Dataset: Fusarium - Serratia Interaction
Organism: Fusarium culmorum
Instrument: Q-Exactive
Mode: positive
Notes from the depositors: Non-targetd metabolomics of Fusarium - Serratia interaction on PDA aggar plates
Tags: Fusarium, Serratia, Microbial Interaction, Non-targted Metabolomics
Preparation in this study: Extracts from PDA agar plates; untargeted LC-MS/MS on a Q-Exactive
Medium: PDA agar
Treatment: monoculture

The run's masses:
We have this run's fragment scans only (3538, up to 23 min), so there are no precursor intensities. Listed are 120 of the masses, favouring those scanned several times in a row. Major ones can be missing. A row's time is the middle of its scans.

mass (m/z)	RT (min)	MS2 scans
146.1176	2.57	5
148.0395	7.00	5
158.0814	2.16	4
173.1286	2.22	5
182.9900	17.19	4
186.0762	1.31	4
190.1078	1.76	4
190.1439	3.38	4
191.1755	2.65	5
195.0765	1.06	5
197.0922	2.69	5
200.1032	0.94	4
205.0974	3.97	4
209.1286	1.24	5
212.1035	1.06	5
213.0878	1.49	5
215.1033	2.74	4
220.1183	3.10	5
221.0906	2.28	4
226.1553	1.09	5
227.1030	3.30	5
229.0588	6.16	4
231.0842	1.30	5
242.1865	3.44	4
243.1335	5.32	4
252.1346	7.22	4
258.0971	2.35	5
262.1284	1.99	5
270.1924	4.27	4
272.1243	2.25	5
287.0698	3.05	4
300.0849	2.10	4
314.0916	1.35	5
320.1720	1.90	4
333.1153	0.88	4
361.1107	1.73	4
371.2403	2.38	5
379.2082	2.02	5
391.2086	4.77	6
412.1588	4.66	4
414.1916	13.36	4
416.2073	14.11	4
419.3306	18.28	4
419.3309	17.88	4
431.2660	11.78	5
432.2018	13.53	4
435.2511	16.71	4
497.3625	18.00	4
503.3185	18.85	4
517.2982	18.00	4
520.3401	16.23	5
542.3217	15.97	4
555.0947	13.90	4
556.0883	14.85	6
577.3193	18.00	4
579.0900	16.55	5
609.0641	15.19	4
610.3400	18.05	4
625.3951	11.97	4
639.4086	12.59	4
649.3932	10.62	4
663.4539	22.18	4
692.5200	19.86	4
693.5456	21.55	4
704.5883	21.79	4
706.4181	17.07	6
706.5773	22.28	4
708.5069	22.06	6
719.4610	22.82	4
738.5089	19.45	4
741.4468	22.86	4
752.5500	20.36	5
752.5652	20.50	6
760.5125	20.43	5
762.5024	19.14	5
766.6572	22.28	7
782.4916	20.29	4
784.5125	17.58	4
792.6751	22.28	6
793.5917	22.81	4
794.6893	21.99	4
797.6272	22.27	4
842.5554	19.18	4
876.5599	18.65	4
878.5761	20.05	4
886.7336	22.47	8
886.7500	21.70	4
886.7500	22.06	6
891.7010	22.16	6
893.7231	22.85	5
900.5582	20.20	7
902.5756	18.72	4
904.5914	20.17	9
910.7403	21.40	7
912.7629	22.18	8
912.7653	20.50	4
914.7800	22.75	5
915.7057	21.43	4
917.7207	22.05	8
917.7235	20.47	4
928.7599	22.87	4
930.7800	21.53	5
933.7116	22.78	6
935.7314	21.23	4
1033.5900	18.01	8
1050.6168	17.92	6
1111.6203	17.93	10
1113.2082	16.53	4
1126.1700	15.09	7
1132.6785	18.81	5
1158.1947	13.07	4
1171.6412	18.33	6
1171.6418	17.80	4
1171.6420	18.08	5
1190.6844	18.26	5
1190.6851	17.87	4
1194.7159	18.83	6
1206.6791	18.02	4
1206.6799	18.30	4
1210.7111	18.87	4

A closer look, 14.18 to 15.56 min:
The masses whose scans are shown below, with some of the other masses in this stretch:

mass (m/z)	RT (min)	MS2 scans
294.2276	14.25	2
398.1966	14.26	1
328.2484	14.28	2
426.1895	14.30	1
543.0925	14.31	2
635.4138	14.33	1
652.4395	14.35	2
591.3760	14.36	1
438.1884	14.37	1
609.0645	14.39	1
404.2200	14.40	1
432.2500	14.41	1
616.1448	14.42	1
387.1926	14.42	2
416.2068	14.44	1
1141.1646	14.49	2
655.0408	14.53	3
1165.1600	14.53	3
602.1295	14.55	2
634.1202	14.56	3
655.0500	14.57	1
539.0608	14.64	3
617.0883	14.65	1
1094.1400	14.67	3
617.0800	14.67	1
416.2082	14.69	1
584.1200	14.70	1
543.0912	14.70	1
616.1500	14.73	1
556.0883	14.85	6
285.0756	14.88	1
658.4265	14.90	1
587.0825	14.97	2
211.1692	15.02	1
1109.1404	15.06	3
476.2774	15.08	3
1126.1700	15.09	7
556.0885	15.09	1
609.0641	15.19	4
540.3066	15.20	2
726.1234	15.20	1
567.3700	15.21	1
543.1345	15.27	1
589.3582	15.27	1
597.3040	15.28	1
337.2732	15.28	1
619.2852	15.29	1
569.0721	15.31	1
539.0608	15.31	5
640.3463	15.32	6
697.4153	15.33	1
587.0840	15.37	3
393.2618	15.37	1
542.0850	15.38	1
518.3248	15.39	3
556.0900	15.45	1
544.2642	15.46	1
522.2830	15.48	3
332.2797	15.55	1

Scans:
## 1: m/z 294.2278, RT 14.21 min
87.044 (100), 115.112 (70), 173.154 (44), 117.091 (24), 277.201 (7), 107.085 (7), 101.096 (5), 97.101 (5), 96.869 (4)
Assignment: Ion C14H32NO5+, likely [M+NH4]+ of C14H28O5; structure open.
Assigned peaks:
  277.201: C14H29O5+ (loss of NH3)
  173.154: C10H21O2+
  117.091: C6H13O2+
  115.112: C7H15O+
  107.085: C8H11+
  101.096: C6H13O+
  97.101: C7H13+
  87.044: C4H7O2+
Possible structures for C14H28O5 [M+NH4]+ (probability):
  2-[2-(2-butoxypropoxy)propoxy]propyl formate, CCCCOC(C)COC(C)COC(C)COC=O 9%
  CCCCOCC(C)OCC(C)OCC(C)OC=O (in silico) 7%
  CCCCOCCCOCCCOCCCOC=O (in silico) 3%
  2-[2-(2-butan-2-yloxypropoxy)propoxy]propyl formate, CCC(C)OC(C)COC(C)COC(C)COC=O 3%
  none of these 78%

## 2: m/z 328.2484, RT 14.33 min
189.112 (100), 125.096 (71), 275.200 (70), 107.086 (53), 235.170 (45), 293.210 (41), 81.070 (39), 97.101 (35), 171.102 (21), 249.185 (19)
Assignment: Composition C18H34NO4+; not identified further.
Assigned peaks:
  293.210: C18H29O3+ (loss of H2O + NH3)
  275.200: C18H27O2+ (loss of 2 H2O + NH3)
  249.185: C16H25O2+
  235.170: C15H23O2+
  189.112: C9H17O4+
  171.102: C9H15O3+
  125.096: C8H13O+
  107.086: C8H11+
  97.101: C7H13+
  81.070: C6H9+

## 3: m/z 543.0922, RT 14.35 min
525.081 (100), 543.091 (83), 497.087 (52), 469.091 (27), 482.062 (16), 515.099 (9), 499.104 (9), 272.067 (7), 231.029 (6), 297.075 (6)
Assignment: Composition C29H19O11+; not identified further.
Assigned peaks:
  543.091: precursor
  525.081: C29H17O10+ (loss of H2O)
  515.099: C28H19O10+ (loss of CO)
  499.104: C28H19O9+ (loss of CO2)
  497.087: C28H17O9+ (loss of CH2O2)
  482.062: C27H14O9+•
  469.091: C27H17O8+ (loss of C2H2O3)
  297.075: C17H13O5+
  231.029: C12H7O5+

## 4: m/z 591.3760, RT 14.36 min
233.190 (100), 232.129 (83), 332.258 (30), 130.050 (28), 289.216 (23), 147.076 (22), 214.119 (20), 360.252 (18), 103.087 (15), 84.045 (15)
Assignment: Ion C31H51N4O7+, likely [M+H]+ of C31H50N4O7; structure open. This ion alone may not settle the call.
Assigned peaks:
  332.258: C21H34NO2+
  289.216: C19H29O2+
  233.190: C16H25O+
  232.129: C9H18N3O4+
  214.119: C9H16N3O3+
  147.076: C5H11N2O3+
  130.050: C5H8NO3+
  103.087: C4H11N2O+
  84.045: C4H6NO+

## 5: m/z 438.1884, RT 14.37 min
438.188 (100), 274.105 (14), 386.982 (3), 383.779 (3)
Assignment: Ion C23H29NNaO6+, likely [M+Na]+ of C23H29NO6; structure open. This ion alone may not settle the call.
Assigned peaks:
  438.188: precursor
  274.105: C13H17NNaO4+

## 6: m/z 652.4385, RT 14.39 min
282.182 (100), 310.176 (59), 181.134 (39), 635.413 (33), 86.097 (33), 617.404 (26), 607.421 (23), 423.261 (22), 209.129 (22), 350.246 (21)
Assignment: Ion C32H58N7O7+, likely [M+NH4]+ of C32H54N6O7; structure open. Class: Carboxylic acids and derivatives.
Assigned peaks:
  635.413: C32H55N6O7+ (loss of NH3)
  617.404: C32H53N6O6+ (loss of H2O + NH3)
  607.421: C31H55N6O6+ (loss of CH3NO)
  423.261: C21H35N4O5+
  310.176: C15H24N3O4+
  282.182: C14H24N3O3+
  209.129: C11H17N2O2+
  181.134: C10H17N2O+
  86.097: C5H12N+

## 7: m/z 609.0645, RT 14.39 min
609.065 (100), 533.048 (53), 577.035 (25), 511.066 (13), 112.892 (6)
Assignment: Ion C30H18NaO13+, likely [M+Na]+ of C30H18O13; structure open. This ion alone may not settle the call.

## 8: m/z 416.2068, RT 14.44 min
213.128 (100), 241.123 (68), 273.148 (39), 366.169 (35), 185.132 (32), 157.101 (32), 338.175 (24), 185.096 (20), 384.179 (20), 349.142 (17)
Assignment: Elutes with scan 5, and the two masses fit one molecule, C23H29NO6, as [M+Na]+ there and [M+H]+ here. Tentatively CC=C(C=C(C)C=C(C)C=CC=C(C)C(=O)C1C(=O)NC2(O)CCOC12)C(=O)OC or a related isomer (C23H29NO6, [M+H]+). Class: Prenol lipids.
Assigned peaks:
  384.179: C22H26NO5+ (loss of CH4O)
  366.169: C22H24NO4+
  349.142: C22H21O4+
  338.175: C21H24NO3+ (loss of C2H6O3)
  273.148: C17H21O3+
  241.123: C16H17O2+
  213.128: C15H17O+
  185.132: C14H17+
  185.096: C13H13O+
  157.101: C12H13+
Possible structures for C23H29NO6 [M+H]+ (probability):
  CC=C(C=C(C)C=C(C)C=CC=C(C)C(=O)C1C(=O)NC2(O)CCOC12)C(=O)OC 35%
  none of these 65%

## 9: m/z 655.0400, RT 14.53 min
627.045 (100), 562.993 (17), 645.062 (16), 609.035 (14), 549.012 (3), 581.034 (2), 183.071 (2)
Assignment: Losses from the precursor: CO to 627.045, CH2O2 to 609.035. Ranked ion formulas (unconfirmed): C20H19N2O23+, score 0.16. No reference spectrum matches.

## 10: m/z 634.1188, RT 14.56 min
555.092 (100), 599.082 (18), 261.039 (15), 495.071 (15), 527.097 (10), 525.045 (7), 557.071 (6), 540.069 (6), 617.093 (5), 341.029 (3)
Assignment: Losses from the precursor: H2O + NH3 to 599.082. Ranked ion formulas (unconfirmed): C31H24NO14+, score 0.76. Top candidate: [M+NH4]+ of C31H20O14. Assuming C31H24NO14+: fragments: 617.093 C31H21O14+, 599.082 C31H19O13+, 557.071 C29H17O12+, 555.092 C30H19O11+, 527.097 C29H19O10+, 495.071 C28H15O9+, 261.039 C13H9O6+. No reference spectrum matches.

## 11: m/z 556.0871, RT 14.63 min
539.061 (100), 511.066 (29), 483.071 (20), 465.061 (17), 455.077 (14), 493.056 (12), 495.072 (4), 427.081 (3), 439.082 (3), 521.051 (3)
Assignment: Losses from the precursor: NH3 to 539.061, CH3NO to 511.066. Ranked ion formulas (unconfirmed): C29H18NO11+, score 0.71. Top candidate: [M+NH4]+ of C29H14O11. Assuming C29H18NO11+: peaks explained: 539.061 C29H15O11+, 511.066 C28H15O10+, 495.072 C28H15O9+, 483.071 C27H15O9+, 455.077 C26H15O8+. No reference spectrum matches.

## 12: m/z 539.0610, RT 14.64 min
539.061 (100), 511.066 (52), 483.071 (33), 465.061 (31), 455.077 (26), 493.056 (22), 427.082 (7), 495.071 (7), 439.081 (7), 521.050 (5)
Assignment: Losses from the precursor: CO to 511.066, CO2 to 495.071, CH2O2 to 493.056, C2H2O3 to 465.061. Ranked ion formulas (unconfirmed): C21H19N2O13S+, score 0.28; C17H19N2O18+, score 0.25; C15H20N2NaO18+, score 0.11. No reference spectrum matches.

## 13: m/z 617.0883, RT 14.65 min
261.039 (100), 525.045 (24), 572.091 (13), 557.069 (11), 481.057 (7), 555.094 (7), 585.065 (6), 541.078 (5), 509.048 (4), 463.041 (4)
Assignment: Losses from the precursor: C2H4O2 to 557.069. Ranked ion formulas (unconfirmed): C29H22NaO14+, score 0.14. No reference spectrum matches.

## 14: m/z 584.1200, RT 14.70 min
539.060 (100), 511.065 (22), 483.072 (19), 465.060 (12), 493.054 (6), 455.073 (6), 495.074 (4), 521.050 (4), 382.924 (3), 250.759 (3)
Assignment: Ion formula probably C31H22NO11+. This ion alone may not settle the call.
Assigned peaks:
  539.060: C29H15O11+ (loss of C2H7N)
  511.065: C28H15O10+ (loss of C3H7NO)
  483.072: C27H15O9+

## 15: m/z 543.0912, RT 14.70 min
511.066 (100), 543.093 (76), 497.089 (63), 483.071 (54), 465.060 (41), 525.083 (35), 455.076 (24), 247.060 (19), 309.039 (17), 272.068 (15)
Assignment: Ion C29H19O11+, likely [M+H]+ of C29H18O11; structure open.
Assigned peaks:
  543.093: precursor
  525.083: C29H17O10+ (loss of H2O)
  511.066: C28H15O10+ (loss of CH4O)
  497.089: C28H17O9+ (loss of CH2O2)
  483.071: C27H15O9+ (loss of C2H4O2)
  455.076: C26H15O8+ (loss of C3H4O3)
  309.039: C17H9O6+
  272.068: C15H12O5+•
  247.060: C13H11O5+

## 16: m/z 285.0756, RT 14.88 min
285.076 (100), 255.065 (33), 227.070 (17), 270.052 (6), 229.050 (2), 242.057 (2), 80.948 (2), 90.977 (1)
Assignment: Ion C16H13O5+, likely [M+H]+ of C16H12O5; structure open.
Assigned peaks:
  285.076: precursor
  270.052: C15H10O5+•
  255.065: C15H11O4+ (loss of CH2O)
  229.050: C13H9O4+ (loss of C3H4O)
  227.070: C14H11O3+ (loss of C2H2O2)
Possible structures for C16H12O5 [M+H]+ (probability):
  Cicerfuran, COc1cc2c(cc1-c1cc3ccc(O)cc3o1)OCO2 17%
  COc1c2c(cc(O)c1-c1cc3ccccc3o1)OCO2 14%
  COc1cc2c(cc1C#Cc1ccc(O)cc1O)OCO2 9%
  4-(1-benzofuran-2-yl)-7-methoxy-1,3-benzodioxol-5-ol, COc1cc(O)c(-c2cc3ccccc3o2)c2c1OCO2 6%
  none of these 54%

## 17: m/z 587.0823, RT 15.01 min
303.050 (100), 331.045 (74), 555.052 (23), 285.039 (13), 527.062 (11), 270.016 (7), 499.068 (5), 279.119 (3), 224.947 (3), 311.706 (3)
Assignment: Ion C30H19O13+, likely [M+H]+ of C30H18O13; structure open.
Assigned peaks:
  527.062: C28H15O11+ (loss of C2H4O2)
  499.068: C27H15O10+ (loss of C3H4O3)
  331.045: C16H11O8+
  303.050: C15H11O7+
  285.039: C15H9O6+

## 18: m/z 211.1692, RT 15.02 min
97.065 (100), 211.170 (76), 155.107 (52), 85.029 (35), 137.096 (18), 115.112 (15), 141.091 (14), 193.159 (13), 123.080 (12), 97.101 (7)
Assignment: Composition C13H23O2+; not identified further.
Assigned peaks:
  211.170: precursor
  193.159: C13H21O+ (loss of H2O)
  155.107: C9H15O2+ (loss of C4H8)
  141.091: C8H13O2+ (loss of C5H10)
  137.096: C9H13O+ (loss of C4H10O)
  123.080: C8H11O+ (loss of C5H12O)
  115.112: C7H15O+ (loss of C6H8O)
  97.101: C7H13+
  97.065: C6H9O+
  85.029: C4H5O2+

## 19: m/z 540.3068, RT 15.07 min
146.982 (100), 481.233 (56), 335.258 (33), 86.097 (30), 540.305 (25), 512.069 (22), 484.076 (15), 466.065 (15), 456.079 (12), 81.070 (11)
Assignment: A weak lead: LPC 18:3, C26H48NO7P, [M+Na]+.
Assigned peaks:
  540.305: precursor
  481.233: C23H39NaO7P+ (loss of C3H9N)
  335.258: C21H35O3+
  146.982: C2H5NaO4P+
  86.097: C5H12N+
  81.070: C6H9+

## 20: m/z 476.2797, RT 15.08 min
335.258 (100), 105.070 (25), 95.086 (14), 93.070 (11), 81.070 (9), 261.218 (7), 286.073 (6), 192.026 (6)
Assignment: Lipid: LPE 18:3 (C23H42NO7P, [M+H]+).
Assigned peaks:
  335.258: C21H35O3+
  105.070: C8H9+
  95.086: C7H11+
  93.070: C7H9+
  81.070: C6H9+

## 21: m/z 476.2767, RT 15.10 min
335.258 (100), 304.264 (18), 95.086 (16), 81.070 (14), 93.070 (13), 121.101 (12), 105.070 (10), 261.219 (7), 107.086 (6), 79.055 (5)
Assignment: [M+H]+ of LPE 18:3, C23H42NO7P (rule-based lipid annotation).
Assigned peaks:
  335.258: C21H35O3+
  304.264: C20H34NO+
  121.101: C9H13+
  107.086: C8H11+
  105.070: C8H9+
  95.086: C7H11+
  93.070: C7H9+
  81.070: C6H9+
  79.055: C6H7+

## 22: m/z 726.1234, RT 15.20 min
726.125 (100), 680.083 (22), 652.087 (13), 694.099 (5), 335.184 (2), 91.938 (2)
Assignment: Losses from the precursor: CH4O to 694.099, C2H6O to 680.083. No confident formula. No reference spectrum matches.

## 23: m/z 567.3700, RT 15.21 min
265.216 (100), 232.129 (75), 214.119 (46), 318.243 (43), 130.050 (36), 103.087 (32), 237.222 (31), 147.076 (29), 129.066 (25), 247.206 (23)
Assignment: Small ions: 147.076 C5H11N2O3+, 130.050 C5H8NO3+, 129.066 C5H9N2O2+, 103.087 C4H11N2O+. No confident formula. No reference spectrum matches.

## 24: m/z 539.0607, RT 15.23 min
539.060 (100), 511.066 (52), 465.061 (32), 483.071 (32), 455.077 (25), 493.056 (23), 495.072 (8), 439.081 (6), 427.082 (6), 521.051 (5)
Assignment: Losses from the precursor: CO to 511.066, CO2 to 495.072, CH2O2 to 493.056, C2H2O3 to 465.061. Ranked ion formulas (unconfirmed): C17H19N2O18+, score 0.26. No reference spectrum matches.

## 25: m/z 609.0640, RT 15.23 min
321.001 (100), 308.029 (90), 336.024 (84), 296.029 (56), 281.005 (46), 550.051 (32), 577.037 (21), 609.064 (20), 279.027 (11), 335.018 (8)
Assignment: Ion formula probably C30H18NaO13+.
Assigned peaks:
  609.064: precursor
  336.024: C16H9NaO7+•
  308.029: C15H9NaO6+•
  296.029: C14H9NaO6+•
  279.027: C14H8NaO5+

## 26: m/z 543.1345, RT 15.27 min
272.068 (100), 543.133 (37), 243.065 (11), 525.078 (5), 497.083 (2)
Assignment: Possibly a dimer of the ion at 272.068. Ranked ion formulas (unconfirmed): C17H28N4O14P+, score 0.26. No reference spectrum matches.

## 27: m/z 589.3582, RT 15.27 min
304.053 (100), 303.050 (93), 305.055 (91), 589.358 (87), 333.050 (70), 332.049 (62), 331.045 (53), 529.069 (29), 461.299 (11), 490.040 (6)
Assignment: Ion formula probably C29H50N4NaO7+. This ion alone may not settle the call.

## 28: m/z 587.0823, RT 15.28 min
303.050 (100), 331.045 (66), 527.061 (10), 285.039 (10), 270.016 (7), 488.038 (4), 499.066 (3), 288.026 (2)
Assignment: Ion C30H19O13+, likely [M+H]+ of C30H18O13; structure open.
Assigned peaks:
  527.061: C28H15O11+ (loss of C2H4O2)
  331.045: C16H11O8+
  303.050: C15H11O7+
  285.039: C15H9O6+

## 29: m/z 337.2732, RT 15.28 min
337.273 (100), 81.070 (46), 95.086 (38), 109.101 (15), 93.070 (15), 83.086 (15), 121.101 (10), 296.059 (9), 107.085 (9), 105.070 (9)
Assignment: Ion C21H37O3+, likely [M+H-H2O]+ of C21H38O4; structure open.
Assigned peaks:
  337.273: precursor
  121.101: C9H13+
  109.101: C8H13+
  107.085: C8H11+
  105.070: C8H9+
  95.086: C7H11+
  93.070: C7H9+
  83.086: C6H11+
  81.070: C6H9+

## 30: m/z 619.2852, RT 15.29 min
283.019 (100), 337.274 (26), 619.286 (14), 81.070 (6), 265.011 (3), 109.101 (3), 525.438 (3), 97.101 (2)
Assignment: [M+Na]+ of LPI 18:2, C27H49O12P.
Assigned peaks:
  619.286: precursor
  337.274: C21H37O3+
  283.019: C6H13NaO9P+
  81.070: C6H9+

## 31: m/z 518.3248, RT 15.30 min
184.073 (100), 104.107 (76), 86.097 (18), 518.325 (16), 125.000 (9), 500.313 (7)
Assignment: LPC 18:3, C26H48NO7P, [M+H]+; lysophosphatidylcholine by its class-specific fragments.
Assigned peaks:
  518.325: precursor
  500.313: C26H47NO6P+ (loss of H2O)
  184.073: C5H15NO4P+
  125.000: C2H6O4P+
  104.107: C5H14NO+
  86.097: C5H12N+

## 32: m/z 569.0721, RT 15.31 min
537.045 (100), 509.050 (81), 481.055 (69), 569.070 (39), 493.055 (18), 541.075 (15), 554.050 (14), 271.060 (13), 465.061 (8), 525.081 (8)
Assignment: Ion C30H17O12+, likely [M+H]+ of C30H16O12; structure open.
Assigned peaks:
  569.070: precursor
  541.075: C29H17O11+ (loss of CO)
  525.081: C29H17O10+ (loss of CO2)

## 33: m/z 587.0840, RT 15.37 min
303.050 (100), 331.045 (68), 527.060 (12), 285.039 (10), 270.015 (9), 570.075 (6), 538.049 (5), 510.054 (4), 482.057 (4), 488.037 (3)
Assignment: Ion C30H19O13+, likely [M+H]+ of C30H18O13; structure open.
Assigned peaks:
  527.060: C28H15O11+ (loss of C2H4O2)
  331.045: C16H11O8+
  303.050: C15H11O7+
  285.039: C15H9O6+

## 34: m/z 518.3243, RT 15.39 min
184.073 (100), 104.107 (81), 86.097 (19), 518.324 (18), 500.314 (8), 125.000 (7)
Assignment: [M+H]+ of LPC 18:3, C26H48NO7P (rule-based lipid annotation).
Assigned peaks:
  518.324: precursor
  500.314: C26H47NO6P+ (loss of H2O)
  184.073: C5H15NO4P+
  125.000: C2H6O4P+
  104.107: C5H14NO+
  86.097: C5H12N+

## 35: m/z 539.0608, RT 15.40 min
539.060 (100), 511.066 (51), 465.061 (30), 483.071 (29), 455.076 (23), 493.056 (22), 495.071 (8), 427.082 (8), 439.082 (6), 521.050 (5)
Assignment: Losses from the precursor: CO to 511.066, CO2 to 495.071, CH2O2 to 493.056, C2H2O3 to 465.061. Ranked ion formulas (unconfirmed): C27H16NaO11+, score 0.30. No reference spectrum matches.

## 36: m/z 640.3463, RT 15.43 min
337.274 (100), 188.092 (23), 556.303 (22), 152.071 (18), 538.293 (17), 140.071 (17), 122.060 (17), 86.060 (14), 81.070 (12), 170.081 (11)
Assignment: Ion C29H55NO12P+, likely [M+H]+ of C29H54NO12P; structure open. This scan alone may not settle the call.
Assigned peaks:
  556.303: C28H47NO8P+
  538.293: C28H45NO7P+
  337.274: C21H37O3+
  188.092: C8H14NO4+
  170.081: C8H12NO3+
  152.071: C8H10NO2+
  140.071: C7H10NO2+
  122.060: C7H8NO+
  86.060: C4H8NO+
  81.070: C6H9+
Possible structures for C29H54NO12P [M+H]+ (probability):
  CCCCCC=CCC=CCCCCCCCC(=O)OCC(O)COP(=O)(O)OCCNCC1(O)OCC(O)C(O)C1O 32%
  CCCCCC=CCC=CCCCCCCCC(=O)OC(CO)COP(=O)(O)OCCNCC1(O)OCC(O)C(O)C1O 22%
  Hexosyl LPE 18:2, CCCCCC=CCC=CCCCCCCCC(=O)OC(CO)COP(=O)(O)OCCNC1OC(CO)C(O)C(O)C1O 5%
  none of these 41%

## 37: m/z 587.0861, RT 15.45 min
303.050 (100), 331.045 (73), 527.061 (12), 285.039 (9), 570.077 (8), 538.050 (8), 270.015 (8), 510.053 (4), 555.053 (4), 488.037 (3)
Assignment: Ion C30H19O13+, likely [M+H]+ of C30H18O13; structure open. This scan alone may not settle the call.
Assigned peaks:
  555.053: C29H15O12+ (loss of CH4O)
  527.061: C28H15O11+ (loss of C2H4O2)
  331.045: C16H11O8+
  303.050: C15H11O7+
  285.039: C15H9O6+

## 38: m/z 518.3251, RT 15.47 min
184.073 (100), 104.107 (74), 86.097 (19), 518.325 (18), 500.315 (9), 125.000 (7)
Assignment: Lipid: LPC 18:3 (C26H48NO7P, [M+H]+). The chain is known only by its carbons and double bonds.
Assigned peaks:
  518.325: precursor
  500.315: C26H47NO6P+ (loss of H2O)
  184.073: C5H15NO4P+
  125.000: C2H6O4P+
  104.107: C5H14NO+
  86.097: C5H12N+

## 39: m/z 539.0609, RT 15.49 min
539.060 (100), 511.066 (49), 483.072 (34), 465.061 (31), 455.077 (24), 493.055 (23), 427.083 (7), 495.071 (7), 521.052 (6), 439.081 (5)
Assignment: Losses from the precursor: CO to 511.066, CO2 to 495.071, CH2O2 to 493.055, C2H2O3 to 465.061. Ranked ion formulas (unconfirmed): C21H19N2O13S+, score 0.25. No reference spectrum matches.

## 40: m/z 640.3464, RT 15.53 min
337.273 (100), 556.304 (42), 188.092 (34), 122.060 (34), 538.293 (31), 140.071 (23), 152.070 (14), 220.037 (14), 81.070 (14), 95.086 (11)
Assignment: Ion C29H55NO12P+, likely [M+H]+ of C29H54NO12P; structure open.
Assigned peaks:
  556.304: C28H47NO8P+
  538.293: C28H45NO7P+
  337.273: C21H37O3+
  220.037: C7H11NO5P+
  188.092: C8H14NO4+
  152.070: C8H10NO2+
  140.071: C7H10NO2+
  122.060: C7H8NO+
  95.086: C7H11+
  81.070: C6H9+
Possible structures for C29H54NO12P [M+H]+ (probability):
  CCCCCC=CCC=CCCCCCCCC(=O)OCC(O)COP(=O)(O)OCCNCC1(O)OCC(O)C(O)C1O 39%
  CCCCCC=CCC=CCCCCCCCC(=O)OC(CO)COP(=O)(O)OCCNCC1(O)OCC(O)C(O)C1O 27%
  Hexosyl LPE 18:2, CCCCCC=CCC=CCCCCCCCC(=O)OC(CO)COP(=O)(O)OCCNC1OC(CO)C(O)C(O)C1O 6%
  none of these 28%

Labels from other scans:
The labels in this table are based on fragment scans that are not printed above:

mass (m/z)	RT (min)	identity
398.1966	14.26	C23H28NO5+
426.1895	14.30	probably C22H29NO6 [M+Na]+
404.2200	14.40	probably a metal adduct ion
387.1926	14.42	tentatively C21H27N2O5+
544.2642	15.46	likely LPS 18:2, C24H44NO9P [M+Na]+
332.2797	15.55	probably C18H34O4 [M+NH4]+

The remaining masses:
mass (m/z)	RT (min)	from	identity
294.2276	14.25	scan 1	probably C14H28O5 [M+NH4]+
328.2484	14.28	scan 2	C18H34NO4+
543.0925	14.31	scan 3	C29H19O11+
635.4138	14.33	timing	probably [M+H]+ of the molecule that gives 652.4395 (C32H54N6O7)
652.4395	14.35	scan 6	probably C32H54N6O7 [M+NH4]+
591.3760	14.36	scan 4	probably C31H50N4O7 [M+H]+
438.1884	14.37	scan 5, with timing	probably [M+Na]+ of the molecule that gives 416.2068 (C23H29NO6)
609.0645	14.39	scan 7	probably C30H18O13 [M+Na]+
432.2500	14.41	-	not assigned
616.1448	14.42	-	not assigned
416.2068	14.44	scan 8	tentatively CC=C(C=C(C)C=C(C)C=CC=C(C)C(=O)C1C(=O)NC2(O)CCOC12)C(=O)OC or an isomer, C23H29NO6 [M+H]+
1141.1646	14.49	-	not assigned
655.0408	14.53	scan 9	not assigned
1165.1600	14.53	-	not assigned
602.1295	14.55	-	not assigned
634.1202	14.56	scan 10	not assigned
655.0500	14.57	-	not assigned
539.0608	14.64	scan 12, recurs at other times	not assigned (perhaps background, or a peak's tail)
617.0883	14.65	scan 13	not assigned
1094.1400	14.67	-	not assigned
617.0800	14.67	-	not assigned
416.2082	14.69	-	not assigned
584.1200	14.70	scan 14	tentatively C31H22NO11+
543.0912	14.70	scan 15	probably C29H18O11 [M+H]+
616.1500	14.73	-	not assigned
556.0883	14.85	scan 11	not assigned
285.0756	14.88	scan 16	probably C16H12O5 [M+H]+
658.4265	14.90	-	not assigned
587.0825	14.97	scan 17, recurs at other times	probably C30H18O13 [M+H]+ (perhaps background, or a peak's tail)
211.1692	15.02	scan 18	C13H23O2+
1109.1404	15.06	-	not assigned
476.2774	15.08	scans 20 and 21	LPE 18:3, C23H42NO7P [M+H]+
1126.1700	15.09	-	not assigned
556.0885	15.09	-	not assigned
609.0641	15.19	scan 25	tentatively C30H18NaO13+
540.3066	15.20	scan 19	tentatively LPC 18:3, C26H48NO7P [M+Na]+
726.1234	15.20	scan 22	not assigned
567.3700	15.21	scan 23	not assigned
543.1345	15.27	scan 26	not assigned
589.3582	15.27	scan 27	tentatively C29H50N4NaO7+
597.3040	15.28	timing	probably [M+H]+ of the molecule that gives 619.2852 (LPI 18:2)
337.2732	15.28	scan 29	probably C21H38O4 [M+H-H2O]+
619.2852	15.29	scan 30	LPI 18:2, C27H49O12P [M+Na]+
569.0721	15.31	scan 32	probably C30H16O12 [M+H]+
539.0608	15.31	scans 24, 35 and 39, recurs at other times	not assigned (perhaps background, or a peak's tail)
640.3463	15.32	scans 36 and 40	probably C29H54NO12P [M+H]+
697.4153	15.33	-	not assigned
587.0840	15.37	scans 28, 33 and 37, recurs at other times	probably C30H18O13 [M+H]+ (perhaps background, or a peak's tail)
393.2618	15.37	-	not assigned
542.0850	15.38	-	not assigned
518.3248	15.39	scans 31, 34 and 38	LPC 18:3, C26H48NO7P [M+H]+
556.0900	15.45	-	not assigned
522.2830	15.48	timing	probably [M+H]+ of the molecule that gives 544.2642 (likely LPS 18:2)

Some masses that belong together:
- At 14.35 min, 2 masses probably come from one molecule, C32H54N6O7: 652.4395 [M+NH4]+ and 635.4138 [M+H]+.
- At 14.44 min, 2 masses probably come from one molecule, tentatively CC=C(C=C(C)C=C(C)C=CC=C(C)C(=O)C1C(=O)NC2(O)CCOC12)C(=O)OC or an isomer (C23H29NO6): 416.2068 [M+H]+ and 438.1884 [M+Na]+.
- At 15.29 min, 2 masses probably come from one molecule, LPI 18:2 (C27H49O12P): 619.2852 [M+Na]+ and 597.3040 [M+H]+.
- At 15.46 min, 2 masses probably come from one molecule, likely LPS 18:2 (C24H44NO9P): 544.2642 [M+Na]+ and 522.2830 [M+H]+.